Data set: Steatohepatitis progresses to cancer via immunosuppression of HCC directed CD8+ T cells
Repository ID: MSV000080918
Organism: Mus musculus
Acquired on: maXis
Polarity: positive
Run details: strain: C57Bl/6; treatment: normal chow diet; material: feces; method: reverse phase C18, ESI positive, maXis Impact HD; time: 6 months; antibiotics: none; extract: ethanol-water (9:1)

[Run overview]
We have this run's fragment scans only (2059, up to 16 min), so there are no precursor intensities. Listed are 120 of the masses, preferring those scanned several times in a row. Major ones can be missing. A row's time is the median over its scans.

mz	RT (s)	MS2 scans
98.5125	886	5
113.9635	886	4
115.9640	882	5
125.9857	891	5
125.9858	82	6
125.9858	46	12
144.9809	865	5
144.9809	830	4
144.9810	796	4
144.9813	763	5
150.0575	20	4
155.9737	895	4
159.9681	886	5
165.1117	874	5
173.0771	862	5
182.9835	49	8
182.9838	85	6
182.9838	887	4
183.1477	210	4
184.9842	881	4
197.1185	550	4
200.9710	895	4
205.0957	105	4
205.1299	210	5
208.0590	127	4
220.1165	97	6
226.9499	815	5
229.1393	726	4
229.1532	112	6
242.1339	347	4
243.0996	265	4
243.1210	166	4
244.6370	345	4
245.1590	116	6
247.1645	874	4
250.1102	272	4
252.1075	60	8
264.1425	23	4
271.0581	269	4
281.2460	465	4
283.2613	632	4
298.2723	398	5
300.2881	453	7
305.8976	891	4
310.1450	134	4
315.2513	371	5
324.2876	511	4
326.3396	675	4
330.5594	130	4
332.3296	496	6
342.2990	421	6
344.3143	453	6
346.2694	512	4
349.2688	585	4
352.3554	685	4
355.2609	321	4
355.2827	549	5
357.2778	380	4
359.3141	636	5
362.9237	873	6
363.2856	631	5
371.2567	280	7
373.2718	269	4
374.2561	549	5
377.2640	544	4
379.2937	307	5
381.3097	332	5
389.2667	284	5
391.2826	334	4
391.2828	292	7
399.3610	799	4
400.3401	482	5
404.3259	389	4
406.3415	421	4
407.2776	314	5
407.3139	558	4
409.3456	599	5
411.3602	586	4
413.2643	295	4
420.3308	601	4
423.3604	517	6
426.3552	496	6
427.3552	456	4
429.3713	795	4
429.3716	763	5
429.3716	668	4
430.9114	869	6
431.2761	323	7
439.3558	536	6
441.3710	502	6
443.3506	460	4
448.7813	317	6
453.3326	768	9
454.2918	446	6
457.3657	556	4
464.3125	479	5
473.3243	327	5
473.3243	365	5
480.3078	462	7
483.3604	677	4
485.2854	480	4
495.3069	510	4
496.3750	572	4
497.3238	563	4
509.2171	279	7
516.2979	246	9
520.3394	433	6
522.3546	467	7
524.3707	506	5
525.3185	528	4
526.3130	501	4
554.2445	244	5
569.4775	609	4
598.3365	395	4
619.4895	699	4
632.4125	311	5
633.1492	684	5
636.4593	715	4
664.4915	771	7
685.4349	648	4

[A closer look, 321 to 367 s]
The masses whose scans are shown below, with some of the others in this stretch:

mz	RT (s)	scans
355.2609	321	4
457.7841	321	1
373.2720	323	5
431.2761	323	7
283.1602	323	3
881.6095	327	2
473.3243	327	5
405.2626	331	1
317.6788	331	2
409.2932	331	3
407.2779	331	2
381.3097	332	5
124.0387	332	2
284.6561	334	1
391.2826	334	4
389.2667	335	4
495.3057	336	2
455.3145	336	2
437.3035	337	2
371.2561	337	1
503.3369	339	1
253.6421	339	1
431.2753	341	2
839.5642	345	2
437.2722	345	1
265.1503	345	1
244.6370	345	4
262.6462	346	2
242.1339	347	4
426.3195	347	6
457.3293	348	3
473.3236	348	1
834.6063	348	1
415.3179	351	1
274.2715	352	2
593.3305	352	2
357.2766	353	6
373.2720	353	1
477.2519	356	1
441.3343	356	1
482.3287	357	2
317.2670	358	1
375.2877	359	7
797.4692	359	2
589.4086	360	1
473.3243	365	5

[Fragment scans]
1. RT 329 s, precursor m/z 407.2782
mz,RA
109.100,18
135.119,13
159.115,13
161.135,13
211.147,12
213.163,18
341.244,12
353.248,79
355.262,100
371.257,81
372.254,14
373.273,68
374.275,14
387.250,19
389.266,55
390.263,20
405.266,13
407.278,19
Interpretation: Ion formula C24H39O5+; adduct and structure open.

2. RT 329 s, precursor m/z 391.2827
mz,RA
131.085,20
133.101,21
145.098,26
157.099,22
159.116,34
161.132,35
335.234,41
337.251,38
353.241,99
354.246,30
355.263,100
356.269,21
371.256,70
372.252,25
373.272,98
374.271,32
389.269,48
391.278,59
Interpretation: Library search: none. No confident formula. Precursor loses H2O to 373.272, 2 H2O to 355.263, 3 H2O to 337.251. Low-mass fragments fit 133.101 C10H13+, 131.085 C10H11+.

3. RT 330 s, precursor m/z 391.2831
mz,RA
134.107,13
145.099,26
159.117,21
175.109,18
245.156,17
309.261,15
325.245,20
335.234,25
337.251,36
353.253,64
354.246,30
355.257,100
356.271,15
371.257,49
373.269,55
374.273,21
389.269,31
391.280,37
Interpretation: Ion formula C24H39O4+; adduct and structure open. A better scan would help confirm this.

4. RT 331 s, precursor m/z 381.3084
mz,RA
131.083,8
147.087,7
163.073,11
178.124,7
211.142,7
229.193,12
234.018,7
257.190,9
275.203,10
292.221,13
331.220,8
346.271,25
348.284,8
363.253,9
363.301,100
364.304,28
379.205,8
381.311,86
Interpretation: Ion formula C22H41N2O3+; adduct and structure open. A better scan would help confirm this.
Peaks:
m/z 381.311 precursor
m/z 363.301 C22H39N2O2+ (H2O lost)
m/z 346.271 C22H36NO2+ (H2O + NH3 lost)

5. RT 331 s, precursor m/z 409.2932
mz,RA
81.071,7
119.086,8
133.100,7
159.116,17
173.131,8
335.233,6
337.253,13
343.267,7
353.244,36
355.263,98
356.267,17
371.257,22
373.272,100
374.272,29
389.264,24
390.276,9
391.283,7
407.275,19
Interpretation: Likely Muricholic acid, CC(CCC(=O)O)C1CCC2C3C(O)C(O)C4CC(O)CCC4(C)C3CCC12C or a close isomer (C24H40O5, [M+H]+).
Possible structures for C24H40O5 [M+H]+ (probability):
Muricholic acid, CC(CCC(=O)O)C1CCC2C3C(O)C(O)C4CC(O)CCC4(C)C3CCC12C 18%
3alpha,11beta,12beta-Trihydroxy-5beta-cholan-24-oic Acid, CC(CCC(=O)O)C1CCC2C3CCC4CC(O)CCC4(C)C3C(O)C(O)C12C 4%
3beta,5alpha,6beta-Trihydroxycholan-24-oic Acid, CC(CCC(=O)O)C1CCC2C3CC(O)C4(O)CC(O)CCC4(C)C3CCC12C 3%
something else 75%
Peaks:
m/z 391.283 C24H39O4+ (H2O lost)
m/z 373.272 C24H37O3+ (2 H2O lost)
m/z 355.263 C24H35O2+ (3 H2O lost)
m/z 337.253 C24H33O+
m/z 159.116 C12H15+
m/z 119.086 C9H11+

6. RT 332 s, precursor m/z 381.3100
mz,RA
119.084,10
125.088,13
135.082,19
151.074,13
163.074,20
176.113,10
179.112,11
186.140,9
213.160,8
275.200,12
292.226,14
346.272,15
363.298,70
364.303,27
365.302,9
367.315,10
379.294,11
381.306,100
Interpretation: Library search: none. No confident formula. Precursor loses H2O + NH3 to 346.272.

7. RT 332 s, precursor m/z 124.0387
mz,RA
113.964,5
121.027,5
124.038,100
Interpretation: Ion formula C6H6NO2+; adduct and structure open. A better scan would help confirm this.

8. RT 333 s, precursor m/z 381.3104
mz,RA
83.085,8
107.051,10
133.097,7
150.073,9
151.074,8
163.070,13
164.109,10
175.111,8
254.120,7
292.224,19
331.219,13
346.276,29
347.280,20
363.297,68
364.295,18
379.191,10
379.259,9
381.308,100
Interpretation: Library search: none. No confident formula. Precursor loses H2O + NH3 to 346.276. Low-mass fragments fit 133.097 C5H13N2O2+, 83.085 C6H11+.

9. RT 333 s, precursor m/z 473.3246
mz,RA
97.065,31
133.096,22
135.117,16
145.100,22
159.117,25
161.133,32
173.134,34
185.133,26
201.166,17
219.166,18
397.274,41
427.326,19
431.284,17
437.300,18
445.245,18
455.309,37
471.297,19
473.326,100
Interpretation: Ion formula C29H45O5+; adduct and structure open.

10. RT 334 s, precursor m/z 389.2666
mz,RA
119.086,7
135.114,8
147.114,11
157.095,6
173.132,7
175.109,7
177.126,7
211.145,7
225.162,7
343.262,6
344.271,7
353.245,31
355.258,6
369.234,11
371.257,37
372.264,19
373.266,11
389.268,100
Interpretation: Ion formula C24H37O4+; adduct and structure open.

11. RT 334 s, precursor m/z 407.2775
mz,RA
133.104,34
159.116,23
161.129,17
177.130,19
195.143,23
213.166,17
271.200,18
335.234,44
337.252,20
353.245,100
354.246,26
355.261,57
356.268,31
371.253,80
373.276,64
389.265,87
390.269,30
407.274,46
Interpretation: Ion formula C24H39O5+; adduct and structure open. A better scan would help confirm this.

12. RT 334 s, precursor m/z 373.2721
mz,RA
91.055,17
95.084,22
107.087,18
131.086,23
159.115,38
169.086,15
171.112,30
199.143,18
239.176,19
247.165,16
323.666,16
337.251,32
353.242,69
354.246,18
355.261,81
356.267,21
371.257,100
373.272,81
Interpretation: Ion formula C24H37O3+; adduct and structure open. Much of the strong signal is not assigned to this ion.

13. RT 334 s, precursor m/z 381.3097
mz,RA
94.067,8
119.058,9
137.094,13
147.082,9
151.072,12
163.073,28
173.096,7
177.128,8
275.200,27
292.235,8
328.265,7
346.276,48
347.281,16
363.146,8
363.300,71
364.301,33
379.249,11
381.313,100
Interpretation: Best ion formula, uncertain: C22H41N2O3+.

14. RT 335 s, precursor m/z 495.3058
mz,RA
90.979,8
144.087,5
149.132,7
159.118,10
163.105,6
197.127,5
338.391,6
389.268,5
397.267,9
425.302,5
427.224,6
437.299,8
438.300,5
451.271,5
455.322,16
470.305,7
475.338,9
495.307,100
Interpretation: Best ion formula, uncertain: C29H44NaO5+. Another ion of the same compound would help confirm this.

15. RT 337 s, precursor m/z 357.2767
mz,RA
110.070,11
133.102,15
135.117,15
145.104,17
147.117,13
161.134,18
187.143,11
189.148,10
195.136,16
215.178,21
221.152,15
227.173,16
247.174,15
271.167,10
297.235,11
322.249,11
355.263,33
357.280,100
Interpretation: Best ion formula, uncertain: C24H37O2+.

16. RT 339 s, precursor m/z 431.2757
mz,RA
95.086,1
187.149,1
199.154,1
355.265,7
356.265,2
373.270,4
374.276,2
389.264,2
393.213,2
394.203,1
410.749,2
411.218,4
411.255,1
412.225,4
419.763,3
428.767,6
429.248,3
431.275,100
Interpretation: Best ion formula, uncertain: C24H40NaO5+.

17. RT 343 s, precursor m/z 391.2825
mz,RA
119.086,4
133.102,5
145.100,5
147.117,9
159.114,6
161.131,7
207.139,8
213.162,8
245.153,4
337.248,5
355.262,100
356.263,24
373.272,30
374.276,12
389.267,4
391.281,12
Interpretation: Comes out with scan 5, and the two masses fit one molecule, C24H40O5, as [M+H]+ there and [M+H-H2O]+ here. So this ion is probably C24H39O4+.
Peaks:
m/z 391.281 precursor
m/z 373.272 C24H37O3+ (H2O lost)
m/z 355.262 C24H35O2+ (2 H2O lost)
m/z 245.153 C16H21O2+ (C8H18O2 lost)
m/z 207.139 C13H19O2+ (C11H20O2 lost)
m/z 147.117 C11H15+
m/z 133.102 C10H13+
m/z 119.086 C9H11+

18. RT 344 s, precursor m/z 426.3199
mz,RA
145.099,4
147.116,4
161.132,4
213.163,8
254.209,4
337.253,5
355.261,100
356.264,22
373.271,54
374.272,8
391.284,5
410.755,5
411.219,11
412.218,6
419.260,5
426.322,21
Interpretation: [M+NH4]+ of C24H40O5; a weak lead is cholic acid, CC(CCC(=O)O)C1CCC2C3C(O)CC4CC(O)CCC4(C)C3CC(O)C12C or something close to it. Class: Steroids and steroid derivatives. A better scan would help confirm this.
Possible structures for C24H40O5 [M+NH4]+ (probability):
cholic acid, CC(CCC(=O)O)C1CCC2C3C(O)CC4CC(O)CCC4(C)C3CC(O)C12C 9%
1,3,12-Trihydroxycholan-24-oic acid, CC(CCC(=O)O)C1CCC2C3CCC4CC(O)CC(O)C4(C)C3CC(O)C12C 6%
1beta,3alpha,7alpha-Trihydroxy-5beta-cholan-24-oic Acid, CC(CCC(=O)O)C1CCC2C3C(O)CC4CC(O)CC(O)C4(C)C3CCC12C 3%
avicholic acid, CC(CCC(=O)O)C1C(O)CC2C3C(O)CC4CC(O)CCC4(C)C3CCC21C 3%
something else 79%
Peaks:
m/z 391.284 C24H39O4+ (H2O + NH3 lost)
m/z 355.261 C24H35O2+
m/z 337.253 C24H33O+
m/z 213.163 C16H21+
m/z 161.132 C12H17+
m/z 147.116 C11H15+

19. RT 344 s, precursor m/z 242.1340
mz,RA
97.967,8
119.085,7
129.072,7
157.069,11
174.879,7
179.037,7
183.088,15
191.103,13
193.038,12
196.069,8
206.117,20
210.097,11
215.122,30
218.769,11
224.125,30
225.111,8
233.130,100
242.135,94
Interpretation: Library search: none. No confident formula. Precursor loses H2O to 224.125.

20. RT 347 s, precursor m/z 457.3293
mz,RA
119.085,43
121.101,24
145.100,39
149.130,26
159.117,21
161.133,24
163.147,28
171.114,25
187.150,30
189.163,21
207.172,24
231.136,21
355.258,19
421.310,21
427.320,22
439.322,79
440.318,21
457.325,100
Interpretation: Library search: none. No confident formula. Precursor loses H2O to 439.322, CH2O to 427.320, 2 H2O to 421.310. Low-mass fragments fit 163.147 C12H19+, 161.133 C12H17+, 159.117 C12H15+, 121.101 C9H13+.

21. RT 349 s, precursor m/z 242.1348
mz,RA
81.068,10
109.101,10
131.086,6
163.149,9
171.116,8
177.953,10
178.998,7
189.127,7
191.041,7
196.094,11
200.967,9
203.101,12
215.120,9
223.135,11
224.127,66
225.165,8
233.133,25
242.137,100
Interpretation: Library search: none. No confident formula. Precursor loses C2H6O to 196.094.

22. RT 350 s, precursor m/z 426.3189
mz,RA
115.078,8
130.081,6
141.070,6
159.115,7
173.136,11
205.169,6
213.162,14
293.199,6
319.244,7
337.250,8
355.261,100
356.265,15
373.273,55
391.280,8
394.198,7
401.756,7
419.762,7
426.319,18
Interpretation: Likely formula C24H40O5 ([M+NH4]+, ion C24H44NO5+). Class: Steroids and steroid derivatives.
Possible structures for C24H40O5 [M+NH4]+ (probability):
cholic acid, CC(CCC(=O)O)C1CCC2C3C(O)CC4CC(O)CCC4(C)C3CC(O)C12C 26%
1,3,12-Trihydroxycholan-24-oic acid, CC(CCC(=O)O)C1CCC2C3CCC4CC(O)CC(O)C4(C)C3CC(O)C12C 12%
1beta,3alpha,7alpha-Trihydroxy-5beta-cholan-24-oic Acid, CC(CCC(=O)O)C1CCC2C3C(O)CC4CC(O)CC(O)C4(C)C3CCC12C 7%
avicholic acid, CC(CCC(=O)O)C1C(O)CC2C3C(O)CC4CC(O)CCC4(C)C3CCC21C 5%
something else 50%
Peaks:
m/z 426.319 precursor
m/z 373.273 C24H37O3+ (2 H2O + NH3 lost)
m/z 355.261 C24H35O2+
m/z 337.250 C24H33O+
m/z 141.070 C11H9+

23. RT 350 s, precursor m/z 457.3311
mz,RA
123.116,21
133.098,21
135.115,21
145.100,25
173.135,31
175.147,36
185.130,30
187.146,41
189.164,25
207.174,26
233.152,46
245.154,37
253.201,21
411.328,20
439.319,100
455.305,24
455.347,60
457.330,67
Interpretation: Ion formula C29H45O4+; adduct and structure open.

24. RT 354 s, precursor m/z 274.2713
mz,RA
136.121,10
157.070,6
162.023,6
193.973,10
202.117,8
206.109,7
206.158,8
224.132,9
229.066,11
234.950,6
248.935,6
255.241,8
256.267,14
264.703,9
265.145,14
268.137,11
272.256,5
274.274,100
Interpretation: Best ion formula, uncertain: C16H36NO2+. A better scan would help confirm this.

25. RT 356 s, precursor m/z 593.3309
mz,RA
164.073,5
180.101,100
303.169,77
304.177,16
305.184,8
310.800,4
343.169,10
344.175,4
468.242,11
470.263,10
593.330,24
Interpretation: Tentatively Urobilinogen, CCC1=C(C)C(Cc2[nH]c(Cc3[nH]c(CC4NC(=O)C(C)=C4CC)c(C)c3CCC(=O)O)c(CCC(=O)O)c2C)NC1=O (C33H44N4O6, [M+H]+).
Possible structures for C33H44N4O6 [M+H]+ (probability):
Urobilinogen, CCC1=C(C)C(Cc2[nH]c(Cc3[nH]c(CC4NC(=O)C(C)=C4CC)c(C)c3CCC(=O)O)c(CCC(=O)O)c2C)NC1=O 61%
CCC1=C(C)C(Cc2[nH]c(Cc3[nH]c(CC4NC(=O)C(CC)=C4C)c(C)c3CCC(=O)O)c(CCC(=O)O)c2C)NC1=O 6%
something else 33%
Peaks:
m/z 593.330 precursor
m/z 470.263 C26H36N3O5+ (C7H9NO lost)
m/z 468.242 C30H32N2O3+•
m/z 343.169 C24H23O2+
m/z 304.177 C14H26NO6+
m/z 303.169 C17H23N2O3+

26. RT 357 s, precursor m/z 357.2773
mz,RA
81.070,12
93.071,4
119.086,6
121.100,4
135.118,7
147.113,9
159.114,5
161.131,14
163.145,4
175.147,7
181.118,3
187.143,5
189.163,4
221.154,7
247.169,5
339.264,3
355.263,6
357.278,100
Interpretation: Ion formula C24H37O2+; adduct and structure open. May be an in-source fragment.

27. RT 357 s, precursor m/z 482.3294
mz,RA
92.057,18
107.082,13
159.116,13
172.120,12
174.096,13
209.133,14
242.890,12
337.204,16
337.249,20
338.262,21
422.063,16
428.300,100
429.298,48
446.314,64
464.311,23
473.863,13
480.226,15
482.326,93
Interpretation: Best ion formula, uncertain: C27H48NO4S+. A better scan would help confirm this.

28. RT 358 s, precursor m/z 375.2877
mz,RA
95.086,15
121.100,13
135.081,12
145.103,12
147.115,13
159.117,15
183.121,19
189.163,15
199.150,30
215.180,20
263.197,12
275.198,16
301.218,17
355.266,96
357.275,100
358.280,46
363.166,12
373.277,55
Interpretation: Ion formula C24H39O3+; adduct and structure open. A better scan would help confirm this.

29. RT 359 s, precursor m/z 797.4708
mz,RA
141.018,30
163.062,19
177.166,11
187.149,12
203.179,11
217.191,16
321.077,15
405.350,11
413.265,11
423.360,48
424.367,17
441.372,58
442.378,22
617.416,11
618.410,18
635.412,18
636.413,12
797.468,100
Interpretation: Likely formula C42H68O14 ([M+H]+, ion C42H69O14+). A better scan would help confirm this.
Possible structures for C42H68O14 [M+H]+ (probability):
Soyasaponin III, CC1(C)CC(O)C2(C)CCC3(C)C(=CCC4C5(C)CCC(OC6OC(C(=O)O)C(O)C(O)C6OC6OC(CO)C(O)C(O)C6O)C(C)(CO)C5CCC43C)C2C1 35%
CC1(C)CC2C3=CCC4C5(C)CCC(OC6OC(C(=O)O)C(O)C(O)C6OC6OC(CO)C(O)C(O)C6O)C(C)(CO)C5CCC4(C)C3(C)CCC2(C)CC1O 15%
something else 50%
Peaks:
m/z 797.468 precursor
m/z 635.412 C36H59O9+ (C6H10O5 lost)
m/z 618.410 C36H58O8+•
m/z 617.416 C40H57O5+
m/z 441.372 C30H49O2+
m/z 424.367 C30H48O+•
m/z 423.360 C30H47O+
m/z 405.350 C30H45+
m/z 321.077 C19H13O5+
m/z 203.179 C15H23+
m/z 141.018 C6H5O4+

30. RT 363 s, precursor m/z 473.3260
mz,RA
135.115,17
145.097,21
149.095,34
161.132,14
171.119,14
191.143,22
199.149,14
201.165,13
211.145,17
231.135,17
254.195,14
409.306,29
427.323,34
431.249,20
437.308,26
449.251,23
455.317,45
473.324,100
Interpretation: Ion formula C29H45O5+; adduct and structure open.

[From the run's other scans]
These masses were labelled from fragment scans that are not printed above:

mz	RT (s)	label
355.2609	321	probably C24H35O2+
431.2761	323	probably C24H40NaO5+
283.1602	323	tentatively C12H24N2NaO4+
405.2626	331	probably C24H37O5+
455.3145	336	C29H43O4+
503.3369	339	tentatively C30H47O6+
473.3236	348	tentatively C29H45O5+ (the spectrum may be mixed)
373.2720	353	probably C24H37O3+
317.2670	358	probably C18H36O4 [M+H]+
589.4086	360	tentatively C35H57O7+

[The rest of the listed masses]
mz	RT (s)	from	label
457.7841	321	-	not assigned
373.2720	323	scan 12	probably C24H37O3+ (the spectrum may be mixed)
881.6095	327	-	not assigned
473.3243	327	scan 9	probably C29H45O5+
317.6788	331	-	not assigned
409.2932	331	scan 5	likely Muricholic acid or an isomer, C24H40O5 [M+H]+
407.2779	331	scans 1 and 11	probably C24H39O5+
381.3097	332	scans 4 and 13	probably C22H41N2O3+
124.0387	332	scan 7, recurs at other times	probably C6H6NO2+ (perhaps background, or a peak's tail)
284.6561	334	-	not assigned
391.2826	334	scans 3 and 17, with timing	probably [M+H-H2O]+ of the molecule that gives 409.2932 (likely Muricholic acid or an isomer)
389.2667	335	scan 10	probably C24H37O4+
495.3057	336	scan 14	tentatively C29H44NaO5+
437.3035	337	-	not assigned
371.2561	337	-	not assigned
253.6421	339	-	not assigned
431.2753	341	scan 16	tentatively C24H40NaO5+
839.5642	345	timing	probably [2M+Na]+ of the molecule that gives 426.3195 (tentatively cholic acid or an isomer)
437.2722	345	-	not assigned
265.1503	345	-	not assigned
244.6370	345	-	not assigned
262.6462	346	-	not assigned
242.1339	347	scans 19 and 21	not assigned
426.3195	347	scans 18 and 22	tentatively cholic acid or an isomer, C24H40O5 [M+NH4]+
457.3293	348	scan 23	probably C29H45O4+
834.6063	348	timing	probably [2M+NH4]+ of the molecule that gives 426.3195 (tentatively cholic acid or an isomer)
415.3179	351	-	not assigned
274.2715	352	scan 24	tentatively C16H36NO2+
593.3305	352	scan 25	tentatively Urobilinogen, C33H44N4O6 [M+H]+
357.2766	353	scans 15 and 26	tentatively C24H37O2+
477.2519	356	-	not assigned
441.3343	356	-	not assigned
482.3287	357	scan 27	tentatively C27H48NO4S+
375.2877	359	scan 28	probably C24H39O3+
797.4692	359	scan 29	probably C42H68O14 [M+H]+
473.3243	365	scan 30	probably C29H45O5+

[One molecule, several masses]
- At 331 s, 2 masses probably come from one molecule, likely Muricholic acid or an isomer (C24H40O5): 409.2932 [M+H]+ and 391.2826 [M+H-H2O]+.
- At 347 s, 3 masses probably come from one molecule, tentatively cholic acid or an isomer (C24H40O5): 426.3195 [M+NH4]+, 839.5642 [2M+Na]+ and 834.6063 [2M+NH4]+.